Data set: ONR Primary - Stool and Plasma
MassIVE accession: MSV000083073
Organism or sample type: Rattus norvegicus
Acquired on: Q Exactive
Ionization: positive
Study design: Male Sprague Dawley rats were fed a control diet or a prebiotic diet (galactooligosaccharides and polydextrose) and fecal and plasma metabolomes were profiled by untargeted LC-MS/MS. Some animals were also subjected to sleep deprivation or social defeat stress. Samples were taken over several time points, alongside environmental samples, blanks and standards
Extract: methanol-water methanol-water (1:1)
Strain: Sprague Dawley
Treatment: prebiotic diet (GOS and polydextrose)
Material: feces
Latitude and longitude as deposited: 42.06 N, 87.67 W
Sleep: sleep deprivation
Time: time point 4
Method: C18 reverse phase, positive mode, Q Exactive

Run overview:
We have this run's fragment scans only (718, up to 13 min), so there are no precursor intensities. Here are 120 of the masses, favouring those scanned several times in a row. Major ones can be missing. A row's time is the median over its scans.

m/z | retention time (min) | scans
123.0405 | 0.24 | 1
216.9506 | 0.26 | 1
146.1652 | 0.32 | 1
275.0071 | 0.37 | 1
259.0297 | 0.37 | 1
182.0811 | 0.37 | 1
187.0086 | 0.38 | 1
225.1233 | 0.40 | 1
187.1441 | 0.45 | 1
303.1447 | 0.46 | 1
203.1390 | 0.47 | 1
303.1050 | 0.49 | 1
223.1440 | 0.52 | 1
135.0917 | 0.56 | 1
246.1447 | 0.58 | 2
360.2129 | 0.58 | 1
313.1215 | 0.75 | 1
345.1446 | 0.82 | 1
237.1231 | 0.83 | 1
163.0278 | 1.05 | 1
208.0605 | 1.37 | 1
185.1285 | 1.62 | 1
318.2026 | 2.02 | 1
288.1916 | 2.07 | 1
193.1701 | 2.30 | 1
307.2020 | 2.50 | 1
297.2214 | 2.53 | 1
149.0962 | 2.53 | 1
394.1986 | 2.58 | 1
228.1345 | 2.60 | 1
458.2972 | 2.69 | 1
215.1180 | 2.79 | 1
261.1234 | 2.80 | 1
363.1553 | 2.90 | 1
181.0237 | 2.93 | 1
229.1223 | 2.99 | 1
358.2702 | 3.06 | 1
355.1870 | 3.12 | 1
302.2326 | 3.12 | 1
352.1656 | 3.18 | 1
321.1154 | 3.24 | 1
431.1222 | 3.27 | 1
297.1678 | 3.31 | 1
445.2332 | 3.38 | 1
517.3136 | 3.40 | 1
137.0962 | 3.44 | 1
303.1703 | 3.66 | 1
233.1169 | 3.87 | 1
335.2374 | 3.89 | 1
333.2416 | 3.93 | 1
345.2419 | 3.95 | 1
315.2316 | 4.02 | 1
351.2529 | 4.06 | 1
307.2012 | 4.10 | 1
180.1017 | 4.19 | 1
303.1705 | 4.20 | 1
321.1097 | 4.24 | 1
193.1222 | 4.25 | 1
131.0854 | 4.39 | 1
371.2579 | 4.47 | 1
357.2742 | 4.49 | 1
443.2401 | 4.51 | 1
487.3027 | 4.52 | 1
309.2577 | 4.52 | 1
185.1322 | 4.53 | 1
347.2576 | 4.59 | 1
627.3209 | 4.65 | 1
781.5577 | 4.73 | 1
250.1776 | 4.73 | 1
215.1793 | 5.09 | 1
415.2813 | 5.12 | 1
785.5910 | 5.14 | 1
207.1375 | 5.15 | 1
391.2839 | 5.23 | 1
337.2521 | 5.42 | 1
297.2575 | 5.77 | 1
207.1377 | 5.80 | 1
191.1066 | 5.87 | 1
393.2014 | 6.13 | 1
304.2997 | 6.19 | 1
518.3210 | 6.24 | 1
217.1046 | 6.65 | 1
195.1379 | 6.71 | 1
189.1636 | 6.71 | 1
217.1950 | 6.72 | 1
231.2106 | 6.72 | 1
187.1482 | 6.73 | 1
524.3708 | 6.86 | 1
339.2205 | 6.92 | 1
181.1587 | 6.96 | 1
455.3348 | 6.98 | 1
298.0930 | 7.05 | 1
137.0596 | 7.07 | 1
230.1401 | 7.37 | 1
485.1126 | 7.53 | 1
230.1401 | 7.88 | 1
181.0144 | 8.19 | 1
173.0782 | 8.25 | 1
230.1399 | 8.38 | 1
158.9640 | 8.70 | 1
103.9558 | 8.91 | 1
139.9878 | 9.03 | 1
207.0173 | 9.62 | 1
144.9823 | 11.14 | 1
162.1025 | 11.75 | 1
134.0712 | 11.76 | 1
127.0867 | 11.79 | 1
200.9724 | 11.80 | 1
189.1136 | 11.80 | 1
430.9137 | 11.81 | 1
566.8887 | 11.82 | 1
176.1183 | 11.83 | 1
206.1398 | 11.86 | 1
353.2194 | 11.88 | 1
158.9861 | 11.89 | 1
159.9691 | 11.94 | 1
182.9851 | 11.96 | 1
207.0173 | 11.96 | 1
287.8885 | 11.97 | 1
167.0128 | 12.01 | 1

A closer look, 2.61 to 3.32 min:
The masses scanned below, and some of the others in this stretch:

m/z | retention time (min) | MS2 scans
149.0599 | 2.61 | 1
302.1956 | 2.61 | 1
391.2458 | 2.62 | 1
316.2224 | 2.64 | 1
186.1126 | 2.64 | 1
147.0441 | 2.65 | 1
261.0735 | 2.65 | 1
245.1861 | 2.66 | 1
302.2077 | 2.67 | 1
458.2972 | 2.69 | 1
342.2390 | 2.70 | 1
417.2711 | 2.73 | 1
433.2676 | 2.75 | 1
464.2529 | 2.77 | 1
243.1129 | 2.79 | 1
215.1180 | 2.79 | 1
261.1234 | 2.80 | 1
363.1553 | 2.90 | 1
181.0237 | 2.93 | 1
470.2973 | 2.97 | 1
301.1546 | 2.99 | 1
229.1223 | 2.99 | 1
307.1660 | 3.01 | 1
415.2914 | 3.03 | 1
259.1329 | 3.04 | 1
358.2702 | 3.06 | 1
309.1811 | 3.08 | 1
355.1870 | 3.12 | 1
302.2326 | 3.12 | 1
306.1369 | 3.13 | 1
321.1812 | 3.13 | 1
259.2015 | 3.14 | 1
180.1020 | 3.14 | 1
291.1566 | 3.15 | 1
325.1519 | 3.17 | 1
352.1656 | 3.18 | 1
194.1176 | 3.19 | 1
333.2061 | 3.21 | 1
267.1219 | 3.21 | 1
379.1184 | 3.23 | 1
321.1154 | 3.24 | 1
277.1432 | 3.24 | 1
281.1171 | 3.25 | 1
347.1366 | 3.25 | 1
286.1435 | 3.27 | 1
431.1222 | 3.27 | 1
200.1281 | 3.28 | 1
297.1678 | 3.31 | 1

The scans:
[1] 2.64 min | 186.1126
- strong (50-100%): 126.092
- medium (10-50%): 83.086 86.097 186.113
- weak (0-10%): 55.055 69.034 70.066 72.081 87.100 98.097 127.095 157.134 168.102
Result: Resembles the [M+H]+ spectrum of Levetiracetam acid (CCC(C(=O)O)N1CCCC1=O, m/z 172.0968); the precursor differs by +CH2. Likely C9H15NO3, observed as [M+H]+. Likely change: one more CH2 (methylated form or homolog). The scaffold is a hypothesis.
Fragment ions:
186.113 C9H16NO3+ precursor
168.102 C9H14NO2+
126.092 C7H12NO+
98.097 C6H12N+
72.081 C4H10N+
70.066 C4H8N+
69.034 C4H5O+
55.055 C4H7+

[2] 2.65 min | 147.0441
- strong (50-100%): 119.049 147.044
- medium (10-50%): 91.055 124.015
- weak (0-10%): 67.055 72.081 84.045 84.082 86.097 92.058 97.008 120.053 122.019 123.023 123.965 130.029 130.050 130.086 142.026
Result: Composition C9H7O2+; not identified further. Estimated probability 1.00.
Fragment ions:
147.044 C9H7O2+ precursor
119.049 C8H7O+
91.055 C7H7+

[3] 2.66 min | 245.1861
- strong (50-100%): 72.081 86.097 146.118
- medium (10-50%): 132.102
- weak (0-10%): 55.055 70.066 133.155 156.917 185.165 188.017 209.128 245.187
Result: Composition C12H25N2O3+; not identified further. Estimated probability 1.00. Class: Carboxylic acids and derivatives.
Fragment ions:
245.187 C12H25N2O3+ precursor
185.165 C10H21N2O+
146.118 C7H16NO2+
132.102 C6H14NO2+
86.097 C5H12N+
72.081 C4H10N+
55.055 C4H7+

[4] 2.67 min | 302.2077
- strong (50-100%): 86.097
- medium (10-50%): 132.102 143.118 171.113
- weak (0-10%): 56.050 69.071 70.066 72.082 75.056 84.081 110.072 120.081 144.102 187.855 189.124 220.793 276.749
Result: Likely formula C14H27N3O4 ([M+H]+, ion C14H28N3O4+). Estimated probability 0.98.
Fragment ions:
189.124 C8H17N2O3+
171.113 C8H15N2O2+
143.118 C7H15N2O+
132.102 C6H14NO2+
86.097 C5H12N+
75.056 C2H7N2O+
69.071 C5H9+
Ranked candidates for C14H27N3O4 [M+H]+:
0.17 Gly-Ile-Ile, CCC(C)C(NC(=O)C(NC(=O)CN)C(C)CC)C(=O)O
0.05 Gly-Leu-Ile, CCC(C)C(NC(=O)C(CC(C)C)NC(=O)CN)C(=O)O
0.04 Gly-Ile-Leu, CCC(C)C(NC(=O)CN)C(=O)NC(CC(C)C)C(=O)O
0.74 none of these

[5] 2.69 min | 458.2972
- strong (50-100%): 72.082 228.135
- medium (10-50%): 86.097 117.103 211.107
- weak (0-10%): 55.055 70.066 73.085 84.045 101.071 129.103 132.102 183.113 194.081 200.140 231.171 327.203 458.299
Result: Likely formula C21H39N5O6 ([M+H]+, ion C21H40N5O6+). Estimated probability 0.99.
Fragment ions:
458.299 C21H40N5O6+ precursor
327.203 C15H27N4O4+
231.171 C11H23N2O3+
228.135 C10H18N3O3+
211.107 C10H15N2O3+
200.140 C9H18N3O2+
194.081 C10H12NO3+
183.113 C9H15N2O2+
117.103 C5H13N2O+
101.071 C4H9N2O+
86.097 C5H12N+
84.045 C4H6NO+
72.082 C4H10N+
70.066 C4H8N+
55.055 C4H7+
Ranked candidates for C21H39N5O6 [M+H]+:
0.07 CC(C)CC(NC(=O)C(NC(=O)C(CCC(N)=O)NC(=O)C(N)C(C)C)C(C)C)C(=O)O (in silico)
0.03 CCC(C)C(NC(=O)C(NC(=O)C(CCC(N)=O)NC(=O)C(N)C(C)C)C(C)C)C(=O)O (in silico)
0.90 none of these

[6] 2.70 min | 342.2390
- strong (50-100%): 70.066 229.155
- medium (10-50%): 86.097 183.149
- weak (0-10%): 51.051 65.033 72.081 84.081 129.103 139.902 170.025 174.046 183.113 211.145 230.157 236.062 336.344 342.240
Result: [M+H]+, C17H31N3O4, C(NC(=O)C1CCCN1C(=O)C(N)C(C)CC)(C(=O)O)C(C)CC, diprotin A [level 2] Regioisomers cannot be ruled out by MS2.
Fragment ions:
342.240 C17H32N3O4+ precursor
229.155 C11H21N2O3+
211.145 C11H19N2O2+
183.149 C10H19N2O+
129.103 C6H13N2O+
86.097 C5H12N+
84.081 C5H10N+
72.081 C4H10N+
70.066 C4H8N+

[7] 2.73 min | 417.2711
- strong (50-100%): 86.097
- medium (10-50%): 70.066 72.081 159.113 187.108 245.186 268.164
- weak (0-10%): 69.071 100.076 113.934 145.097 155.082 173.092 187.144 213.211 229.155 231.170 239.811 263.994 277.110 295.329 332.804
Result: Likely formula C19H36N4O6 ([M+H]+, ion C19H37N4O6+). Estimated probability 0.97. Class: Polypeptides.
Fragment ions:
245.186 C12H25N2O3+
231.170 C11H23N2O3+
229.155 C11H21N2O3+
187.144 C9H19N2O2+
187.108 C8H15N2O3+
173.092 C7H13N2O3+
159.113 C7H15N2O2+
155.082 C7H11N2O2+
145.097 C6H13N2O2+
100.076 C5H10NO+
86.097 C5H12N+
72.081 C4H10N+
70.066 C4H8N+
69.071 C5H9+
Ranked candidates for C19H36N4O6 [M+H]+:
0.07 CCC(C)C(NC(=O)C(CC(C)C)NC(=O)C(NC(=O)C(C)N)C(C)O)C(=O)O (in silico)
0.04 CCC(C)C(NC(=O)C(NC(=O)C(C)N)C(C)O)C(=O)NC(CC(C)C)C(=O)O (in silico)
0.03 CCC(C)C(NC(=O)C(NC(=O)C(NC(=O)C(C)N)C(C)O)C(C)CC)C(=O)O (in silico)
0.86 none of these

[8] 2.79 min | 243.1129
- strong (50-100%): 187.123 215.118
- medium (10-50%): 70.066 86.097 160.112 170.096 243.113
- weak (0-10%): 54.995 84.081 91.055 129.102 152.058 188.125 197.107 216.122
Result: Composition C14H15N2O2+; not identified further. Estimated probability 0.99.
Fragment ions:
243.113 C14H15N2O2+ precursor
215.118 C13H15N2O+
197.107 C13H13N2+
187.123 C12H15N2+
170.096 C12H12N+
160.112 C11H14N+
91.055 C7H7+
84.081 C5H10N+
70.066 C4H8N+

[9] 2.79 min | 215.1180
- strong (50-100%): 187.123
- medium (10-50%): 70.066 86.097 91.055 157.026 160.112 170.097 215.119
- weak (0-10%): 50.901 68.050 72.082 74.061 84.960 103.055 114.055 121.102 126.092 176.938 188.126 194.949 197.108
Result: Composition C13H15N2O+; not identified further. Estimated probability 0.97.
Fragment ions:
215.119 C13H15N2O+ precursor
197.108 C13H13N2+
187.123 C12H15N2+
170.097 C12H12N+
160.112 C11H14N+
126.092 C7H12NO+
91.055 C7H7+
72.082 C4H10N+
70.066 C4H8N+

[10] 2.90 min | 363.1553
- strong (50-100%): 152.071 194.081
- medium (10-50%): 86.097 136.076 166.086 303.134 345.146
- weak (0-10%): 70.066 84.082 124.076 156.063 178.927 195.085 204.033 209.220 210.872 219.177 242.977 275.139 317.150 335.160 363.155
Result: Tentative composition C18H23N2O6+. Estimated probability 0.50.
Fragment ions:
363.155 C18H23N2O6+ precursor
345.146 C18H21N2O5+
335.160 C17H23N2O5+
317.150 C17H21N2O4+
303.134 C16H19N2O4+
275.139 C15H19N2O3+
194.081 C10H12NO3+
166.086 C9H12NO2+
152.071 C8H10NO2+
136.076 C8H10NO+
124.076 C7H10NO+
86.097 C5H12N+
84.082 C5H10N+
70.066 C4H8N+

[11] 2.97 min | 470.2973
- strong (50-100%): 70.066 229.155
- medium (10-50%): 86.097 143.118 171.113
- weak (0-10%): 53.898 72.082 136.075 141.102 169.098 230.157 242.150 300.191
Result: Likely formula C22H39N5O6 ([M+H]+, ion C22H40N5O6+). Estimated probability 0.98.
Fragment ions:
242.150 C11H20N3O3+
229.155 C11H21N2O3+
171.113 C8H15N2O2+
169.098 C8H13N2O2+
143.118 C7H15N2O+
141.102 C7H13N2O+
86.097 C5H12N+
70.066 C4H8N+

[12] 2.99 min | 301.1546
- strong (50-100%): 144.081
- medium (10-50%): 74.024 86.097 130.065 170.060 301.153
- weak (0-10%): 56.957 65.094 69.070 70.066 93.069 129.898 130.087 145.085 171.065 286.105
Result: Composition C17H21N2O3+; not identified further. Estimated probability 0.99.
Fragment ions:
301.153 C17H21N2O3+ precursor
170.060 C11H8NO+
144.081 C10H10N+
130.087 C6H12NO2+
130.065 C9H8N+
93.069 C7H9+
86.097 C5H12N+
74.024 C2H4NO2+
70.066 C4H8N+
69.070 C5H9+

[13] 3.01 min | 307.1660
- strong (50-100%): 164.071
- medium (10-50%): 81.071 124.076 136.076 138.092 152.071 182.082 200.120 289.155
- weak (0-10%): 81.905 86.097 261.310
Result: Composition C16H23N2O4+; not identified further. Estimated probability 0.99.
Fragment ions:
289.155 C16H21N2O3+
200.120 C14H16O+•
182.082 C9H12NO3+
164.071 C9H10NO2+
152.071 C8H10NO2+
138.092 C8H12NO+
136.076 C8H10NO+
124.076 C7H10NO+
86.097 C5H12N+
81.071 C6H9+

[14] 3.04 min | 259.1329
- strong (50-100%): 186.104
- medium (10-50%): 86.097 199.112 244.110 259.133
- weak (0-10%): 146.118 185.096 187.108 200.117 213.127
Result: Level 4: C16H19O3+.
Fragment ions:
259.133 C16H19O3+ precursor
244.110 C15H16O3+•
199.112 C14H15O+
186.104 C13H14O+•

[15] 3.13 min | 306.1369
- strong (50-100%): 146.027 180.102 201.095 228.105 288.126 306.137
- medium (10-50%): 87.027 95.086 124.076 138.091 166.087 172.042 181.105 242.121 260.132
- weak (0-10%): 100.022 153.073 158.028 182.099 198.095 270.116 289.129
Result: Likely formula C13H23NO5S ([M+H]+, ion C13H24NO5S+). Estimated probability 0.97.
Fragment ions:
306.137 C13H24NO5S+ precursor
288.126 C13H22NO4S+
270.116 C13H20NO3S+
260.132 C12H22NO3S+
242.121 C12H20NO2S+
228.105 C11H18NO2S+
201.095 C10H17O2S+
198.095 C10H16NOS+
182.099 C10H16NS+
180.102 C10H14NO2+
172.042 C7H10NO2S+
166.087 C9H12NO2+
158.028 C6H8NO2S+
153.073 C9H13S+
146.027 C5H8NO2S+
138.091 C8H12NO+
124.076 C7H10NO+
100.022 C4H6NS+
95.086 C7H11+
87.027 C4H7S+

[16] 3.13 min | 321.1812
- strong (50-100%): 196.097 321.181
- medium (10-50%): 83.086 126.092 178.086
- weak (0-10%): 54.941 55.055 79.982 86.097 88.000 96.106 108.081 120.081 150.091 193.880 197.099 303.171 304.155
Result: Tentative composition C17H25N2O4+. Estimated probability 0.81.
Fragment ions:
321.181 C17H25N2O4+ precursor
196.097 C10H14NO3+
178.086 C10H12NO2+
150.091 C9H12NO+
126.092 C7H12NO+
83.086 C6H11+
55.055 C4H7+

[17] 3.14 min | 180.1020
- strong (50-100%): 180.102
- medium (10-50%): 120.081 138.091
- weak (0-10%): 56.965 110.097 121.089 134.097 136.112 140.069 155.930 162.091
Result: Composition C10H14NO2+; not identified further. Estimated probability 0.99.
Fragment ions:
180.102 C10H14NO2+ precursor
162.091 C10H12NO+
138.091 C8H12NO+
136.112 C9H14N+
134.097 C9H12N+
121.089 C8H11N+•
120.081 C8H10N+
110.097 C7H12N+

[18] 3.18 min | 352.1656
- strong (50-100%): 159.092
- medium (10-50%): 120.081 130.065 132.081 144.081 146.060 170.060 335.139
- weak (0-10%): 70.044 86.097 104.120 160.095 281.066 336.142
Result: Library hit: Trp-Phe; C20H21N3O3; [M+H]+; NC(Cc1c[nH]c2ccccc12)C(=O)NC(Cc1ccccc1)C(=O)O.
Fragment ions:
335.139 C20H19N2O3+
170.060 C11H8NO+
159.092 C10H11N2+ tryptophan immonium
146.060 C9H8NO+
144.081 C10H10N+
132.081 C9H10N+
130.065 C9H8N+ indolylmethyl (quinolinium)
120.081 C8H10N+ phenylalanine immonium

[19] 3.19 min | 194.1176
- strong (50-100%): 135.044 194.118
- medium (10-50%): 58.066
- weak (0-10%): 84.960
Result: Composition C11H16NO2+; not identified further. Estimated probability 1.00.
Fragment ions:
194.118 C11H16NO2+ precursor
135.044 C8H7O2+
58.066 C3H8N+
Ranked candidates for C11H16NO2 [M]+:
0.32 (4-carboxyphenyl)methyl-trimethylazanium, C[N+](C)(C)Cc1ccc(C(=O)O)cc1
0.05 (3-carboxyphenyl)methyl-trimethylazanium, C[N+](C)(C)Cc1cccc(C(=O)O)c1
0.63 none of these

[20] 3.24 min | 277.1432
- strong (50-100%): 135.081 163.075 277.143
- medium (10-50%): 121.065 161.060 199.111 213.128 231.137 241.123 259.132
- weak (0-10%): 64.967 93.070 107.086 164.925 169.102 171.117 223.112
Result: Composition C16H21O4+; not identified further. Estimated probability 0.99.
Fragment ions:
277.143 C16H21O4+ precursor
259.132 C16H19O3+
241.123 C16H17O2+
223.112 C16H15O+
213.128 C15H17O+
199.111 C14H15O+
171.117 C13H15+
169.102 C13H13+
163.075 C10H11O2+
161.060 C10H9O2+
135.081 C9H11O+
121.065 C8H9O+
107.086 C8H11+
93.070 C7H9+

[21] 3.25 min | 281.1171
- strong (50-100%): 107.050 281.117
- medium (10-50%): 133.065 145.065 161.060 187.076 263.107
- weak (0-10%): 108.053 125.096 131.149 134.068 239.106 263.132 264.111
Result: Composition C18H17O3+; not identified further. Estimated probability 1.00.
Fragment ions:
281.117 C18H17O3+ precursor
263.107 C18H15O2+
239.106 C16H15O2+
187.076 C12H11O2+
161.060 C10H9O2+
145.065 C10H9O+
133.065 C9H9O+
107.050 C7H7O+

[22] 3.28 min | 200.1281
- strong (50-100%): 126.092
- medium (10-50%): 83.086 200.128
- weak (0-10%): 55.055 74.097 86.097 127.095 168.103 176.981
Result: Likely formula C10H17NO3 ([M+H]+, ion C10H18NO3+). Estimated probability 0.96.
Fragment ions:
200.128 C10H18NO3+ precursor
126.092 C7H12NO+
83.086 C6H11+
55.055 C4H7+

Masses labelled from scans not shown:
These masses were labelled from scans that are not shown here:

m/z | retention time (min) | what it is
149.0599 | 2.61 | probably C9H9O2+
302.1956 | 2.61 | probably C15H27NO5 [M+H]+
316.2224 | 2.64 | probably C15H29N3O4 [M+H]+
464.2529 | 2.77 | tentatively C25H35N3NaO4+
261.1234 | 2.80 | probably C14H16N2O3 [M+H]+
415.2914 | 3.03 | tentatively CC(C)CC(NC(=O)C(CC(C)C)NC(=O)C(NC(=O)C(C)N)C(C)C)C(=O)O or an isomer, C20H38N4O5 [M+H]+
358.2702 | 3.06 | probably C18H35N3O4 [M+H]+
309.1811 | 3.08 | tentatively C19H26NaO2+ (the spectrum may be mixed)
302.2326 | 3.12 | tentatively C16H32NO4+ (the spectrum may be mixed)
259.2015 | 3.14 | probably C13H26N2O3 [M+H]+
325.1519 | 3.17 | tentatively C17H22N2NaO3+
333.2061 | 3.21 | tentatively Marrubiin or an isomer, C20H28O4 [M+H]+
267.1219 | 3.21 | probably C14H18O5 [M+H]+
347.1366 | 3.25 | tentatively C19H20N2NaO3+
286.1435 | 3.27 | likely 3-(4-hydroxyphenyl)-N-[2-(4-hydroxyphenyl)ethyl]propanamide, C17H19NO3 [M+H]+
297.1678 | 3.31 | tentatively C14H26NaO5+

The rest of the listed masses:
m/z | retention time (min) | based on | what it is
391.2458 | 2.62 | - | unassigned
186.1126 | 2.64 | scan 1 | probably C9H15NO3 [M+H]+
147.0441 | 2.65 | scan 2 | C9H7O2+
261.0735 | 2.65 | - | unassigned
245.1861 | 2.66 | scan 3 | C12H25N2O3+
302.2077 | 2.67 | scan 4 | probably C14H27N3O4 [M+H]+
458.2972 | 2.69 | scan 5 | probably C21H39N5O6 [M+H]+
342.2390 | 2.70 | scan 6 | putatively diprotin A or an isomer, C17H31N3O4 [M+H]+
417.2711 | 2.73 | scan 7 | probably C19H36N4O6 [M+H]+
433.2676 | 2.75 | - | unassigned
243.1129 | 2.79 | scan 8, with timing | probably [M+H-H2O]+ of the molecule that gives 261.1234 (C14H16N2O3)
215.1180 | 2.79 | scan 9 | C13H15N2O+
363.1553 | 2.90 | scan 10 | tentatively C18H23N2O6+
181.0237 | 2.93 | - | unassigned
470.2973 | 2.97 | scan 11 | probably C22H39N5O6 [M+H]+
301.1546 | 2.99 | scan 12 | C17H21N2O3+
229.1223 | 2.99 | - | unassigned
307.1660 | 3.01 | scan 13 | C16H23N2O4+
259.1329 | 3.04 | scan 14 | C16H19O3+
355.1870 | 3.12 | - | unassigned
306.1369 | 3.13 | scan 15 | probably C13H23NO5S [M+H]+
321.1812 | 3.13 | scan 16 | tentatively C17H25N2O4+
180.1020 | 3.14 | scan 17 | C10H14NO2+
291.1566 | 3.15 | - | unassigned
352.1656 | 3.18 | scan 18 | putatively Trp-Phe, C20H21N3O3 [M+H]+
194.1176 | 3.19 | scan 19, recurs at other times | C11H16NO2+ (perhaps background, or a peak's tail)
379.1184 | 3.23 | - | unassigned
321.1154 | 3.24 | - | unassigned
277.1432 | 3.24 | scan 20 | C16H21O4+
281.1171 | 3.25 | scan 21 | C18H17O3+
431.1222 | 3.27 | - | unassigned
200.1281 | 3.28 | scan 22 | probably C10H17NO3 [M+H]+

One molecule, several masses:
- At 2.80 min, 2 masses probably come from one molecule, C14H16N2O3: 261.1234 [M+H]+ and 243.1129 [M+H-H2O]+.